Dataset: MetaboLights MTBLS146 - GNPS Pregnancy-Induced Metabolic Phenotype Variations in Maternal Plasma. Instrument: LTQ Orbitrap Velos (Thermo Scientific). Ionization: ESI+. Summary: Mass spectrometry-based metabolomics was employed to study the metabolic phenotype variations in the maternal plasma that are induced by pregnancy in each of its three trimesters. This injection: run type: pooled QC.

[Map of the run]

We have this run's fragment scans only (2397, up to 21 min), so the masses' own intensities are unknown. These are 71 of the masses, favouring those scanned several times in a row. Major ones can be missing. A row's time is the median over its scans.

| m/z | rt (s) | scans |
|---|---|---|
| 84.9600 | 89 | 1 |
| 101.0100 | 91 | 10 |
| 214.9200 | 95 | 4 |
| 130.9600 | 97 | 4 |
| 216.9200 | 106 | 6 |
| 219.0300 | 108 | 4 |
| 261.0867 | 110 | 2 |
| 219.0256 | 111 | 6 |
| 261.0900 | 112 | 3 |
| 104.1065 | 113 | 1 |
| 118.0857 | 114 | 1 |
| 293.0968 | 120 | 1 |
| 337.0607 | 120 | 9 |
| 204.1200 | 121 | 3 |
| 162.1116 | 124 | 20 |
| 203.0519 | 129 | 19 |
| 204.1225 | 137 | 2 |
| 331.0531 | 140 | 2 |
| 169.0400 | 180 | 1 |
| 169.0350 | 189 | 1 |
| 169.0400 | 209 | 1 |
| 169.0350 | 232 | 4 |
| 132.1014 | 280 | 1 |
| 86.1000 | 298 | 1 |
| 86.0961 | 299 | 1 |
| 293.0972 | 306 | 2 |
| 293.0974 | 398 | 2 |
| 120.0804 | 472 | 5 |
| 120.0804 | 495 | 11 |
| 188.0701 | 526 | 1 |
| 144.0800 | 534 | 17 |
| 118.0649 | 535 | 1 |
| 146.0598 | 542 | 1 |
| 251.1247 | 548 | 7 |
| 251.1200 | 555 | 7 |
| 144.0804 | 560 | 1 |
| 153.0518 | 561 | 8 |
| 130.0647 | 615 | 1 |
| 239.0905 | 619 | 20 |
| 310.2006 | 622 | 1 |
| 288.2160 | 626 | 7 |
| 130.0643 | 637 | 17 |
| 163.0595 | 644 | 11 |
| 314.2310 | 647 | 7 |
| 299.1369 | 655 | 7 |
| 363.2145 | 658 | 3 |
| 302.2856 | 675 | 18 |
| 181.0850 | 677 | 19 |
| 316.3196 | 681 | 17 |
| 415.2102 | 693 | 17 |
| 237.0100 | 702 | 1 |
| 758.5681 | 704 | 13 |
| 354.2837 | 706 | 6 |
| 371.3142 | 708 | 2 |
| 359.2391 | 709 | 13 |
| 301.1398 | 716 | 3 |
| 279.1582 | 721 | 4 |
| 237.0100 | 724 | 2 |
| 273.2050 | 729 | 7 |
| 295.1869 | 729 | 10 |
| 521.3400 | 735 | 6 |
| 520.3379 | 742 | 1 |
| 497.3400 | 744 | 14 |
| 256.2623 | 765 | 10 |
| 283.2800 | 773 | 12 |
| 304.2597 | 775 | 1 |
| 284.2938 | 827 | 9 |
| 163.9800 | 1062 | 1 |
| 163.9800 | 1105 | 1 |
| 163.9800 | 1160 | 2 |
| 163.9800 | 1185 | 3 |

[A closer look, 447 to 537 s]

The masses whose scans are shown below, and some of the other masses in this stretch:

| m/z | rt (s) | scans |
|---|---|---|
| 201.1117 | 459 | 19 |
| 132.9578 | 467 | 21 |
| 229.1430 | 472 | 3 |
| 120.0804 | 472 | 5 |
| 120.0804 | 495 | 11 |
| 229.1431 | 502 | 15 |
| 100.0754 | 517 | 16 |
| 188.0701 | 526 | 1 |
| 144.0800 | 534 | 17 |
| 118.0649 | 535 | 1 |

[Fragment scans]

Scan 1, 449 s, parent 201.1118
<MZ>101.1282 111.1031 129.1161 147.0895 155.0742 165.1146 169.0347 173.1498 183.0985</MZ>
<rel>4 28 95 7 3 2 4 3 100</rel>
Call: Tentative composition C10H17O4+. A better scan would help confirm this.

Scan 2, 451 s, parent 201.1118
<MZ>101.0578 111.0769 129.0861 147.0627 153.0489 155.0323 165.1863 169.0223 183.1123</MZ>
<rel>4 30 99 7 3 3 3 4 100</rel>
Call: Tentative composition C10H17O4+. A better scan would help confirm this. Some main peaks are unassigned, so the spectrum may be mixed.

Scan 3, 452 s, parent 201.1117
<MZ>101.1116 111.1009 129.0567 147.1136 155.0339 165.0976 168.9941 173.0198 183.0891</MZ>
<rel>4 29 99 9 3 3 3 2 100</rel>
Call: Tentative composition C10H17O4+. A better scan would help confirm this. Some main peaks are unassigned, so the spectrum may be mixed.

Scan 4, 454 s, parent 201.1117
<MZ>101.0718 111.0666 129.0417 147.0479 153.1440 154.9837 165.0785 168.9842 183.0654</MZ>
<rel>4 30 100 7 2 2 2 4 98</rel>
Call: Tentative composition C10H17O4+. A better scan would help confirm this. Some main peaks are unassigned, so the spectrum may be mixed.

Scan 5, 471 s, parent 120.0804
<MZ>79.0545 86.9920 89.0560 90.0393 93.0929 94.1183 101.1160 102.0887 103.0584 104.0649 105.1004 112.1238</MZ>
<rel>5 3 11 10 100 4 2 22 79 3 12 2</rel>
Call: The ion is C8H10N+. A better scan would help confirm this. Some main peaks are unassigned, so the spectrum may be mixed.

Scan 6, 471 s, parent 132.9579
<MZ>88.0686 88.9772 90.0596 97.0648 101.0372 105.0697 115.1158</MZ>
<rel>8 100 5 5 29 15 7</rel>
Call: Likely inorganic or metal-containing ion. A better scan would help confirm this. Estimated probability 0.69.

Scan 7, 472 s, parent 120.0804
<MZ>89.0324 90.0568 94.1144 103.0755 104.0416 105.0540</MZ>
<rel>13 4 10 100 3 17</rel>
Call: Tentative composition C8H10N+. A better scan would help confirm this. Some main peaks are unassigned, so the spectrum may be mixed.

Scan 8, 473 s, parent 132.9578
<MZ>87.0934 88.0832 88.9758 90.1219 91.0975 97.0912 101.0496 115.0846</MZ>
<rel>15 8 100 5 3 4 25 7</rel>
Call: Likely inorganic or metal-containing ion. A better scan would help confirm this. Estimated probability 0.69.

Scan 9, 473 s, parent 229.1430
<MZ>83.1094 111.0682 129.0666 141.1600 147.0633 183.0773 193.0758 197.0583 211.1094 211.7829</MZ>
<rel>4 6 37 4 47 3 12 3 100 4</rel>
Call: The ion is C12H21O4+. A better scan would help confirm this. Some main peaks are unassigned, so the spectrum may be mixed.

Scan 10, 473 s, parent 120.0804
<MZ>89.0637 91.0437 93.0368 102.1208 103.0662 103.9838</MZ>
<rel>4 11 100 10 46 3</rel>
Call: Tentative composition C8H10N+. A better scan would help confirm this. Some main peaks are unassigned, so the spectrum may be mixed.

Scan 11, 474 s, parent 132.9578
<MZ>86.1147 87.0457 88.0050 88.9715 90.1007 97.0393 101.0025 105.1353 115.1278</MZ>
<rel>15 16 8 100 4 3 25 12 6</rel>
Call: Likely inorganic or metal-containing ion. A better scan would help confirm this. Estimated probability 0.69.

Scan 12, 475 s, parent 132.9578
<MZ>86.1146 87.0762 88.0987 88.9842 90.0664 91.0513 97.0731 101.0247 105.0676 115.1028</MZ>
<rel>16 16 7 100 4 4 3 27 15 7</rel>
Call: Likely inorganic or metal-containing ion. A better scan would help confirm this. Estimated probability 0.65.

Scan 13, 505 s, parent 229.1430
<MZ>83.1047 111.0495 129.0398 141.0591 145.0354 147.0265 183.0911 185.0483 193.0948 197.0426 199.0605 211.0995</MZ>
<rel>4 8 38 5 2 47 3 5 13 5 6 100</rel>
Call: Tentative composition C12H21O4+. A better scan would help confirm this. Some main peaks are unassigned, so the spectrum may be mixed.

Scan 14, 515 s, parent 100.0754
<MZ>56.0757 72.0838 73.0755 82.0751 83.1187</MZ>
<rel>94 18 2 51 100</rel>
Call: Tentative composition C5H10NO+. A better scan would help confirm this. Some main peaks are unassigned, so the spectrum may be mixed.

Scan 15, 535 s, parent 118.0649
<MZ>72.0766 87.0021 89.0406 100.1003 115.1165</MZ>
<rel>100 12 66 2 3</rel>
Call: Tentative composition C8H8N+. A better scan would help confirm this. Some main peaks are unassigned, so the spectrum may be mixed.

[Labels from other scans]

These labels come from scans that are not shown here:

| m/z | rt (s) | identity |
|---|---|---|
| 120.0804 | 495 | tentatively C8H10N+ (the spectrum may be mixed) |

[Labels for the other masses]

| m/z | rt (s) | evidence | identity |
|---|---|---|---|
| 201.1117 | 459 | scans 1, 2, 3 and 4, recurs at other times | tentatively C10H17O4+ (perhaps background, or a peak's tail) |
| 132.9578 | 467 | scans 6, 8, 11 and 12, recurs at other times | probably an inorganic or metal-containing ion (perhaps background, or a peak's tail) |
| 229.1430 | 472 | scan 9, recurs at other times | probably C12H21O4+ (the spectrum may be mixed) (perhaps background, or a peak's tail) |
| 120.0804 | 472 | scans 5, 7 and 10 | probably C8H10N+ (the spectrum may be mixed) |
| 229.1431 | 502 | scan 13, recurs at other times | tentatively C12H21O4+ (the spectrum may be mixed) (perhaps background, or a peak's tail) |
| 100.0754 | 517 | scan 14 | tentatively C5H10NO+ (the spectrum may be mixed) |
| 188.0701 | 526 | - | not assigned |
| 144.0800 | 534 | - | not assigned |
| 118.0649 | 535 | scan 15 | tentatively C8H8N+ (the spectrum may be mixed) |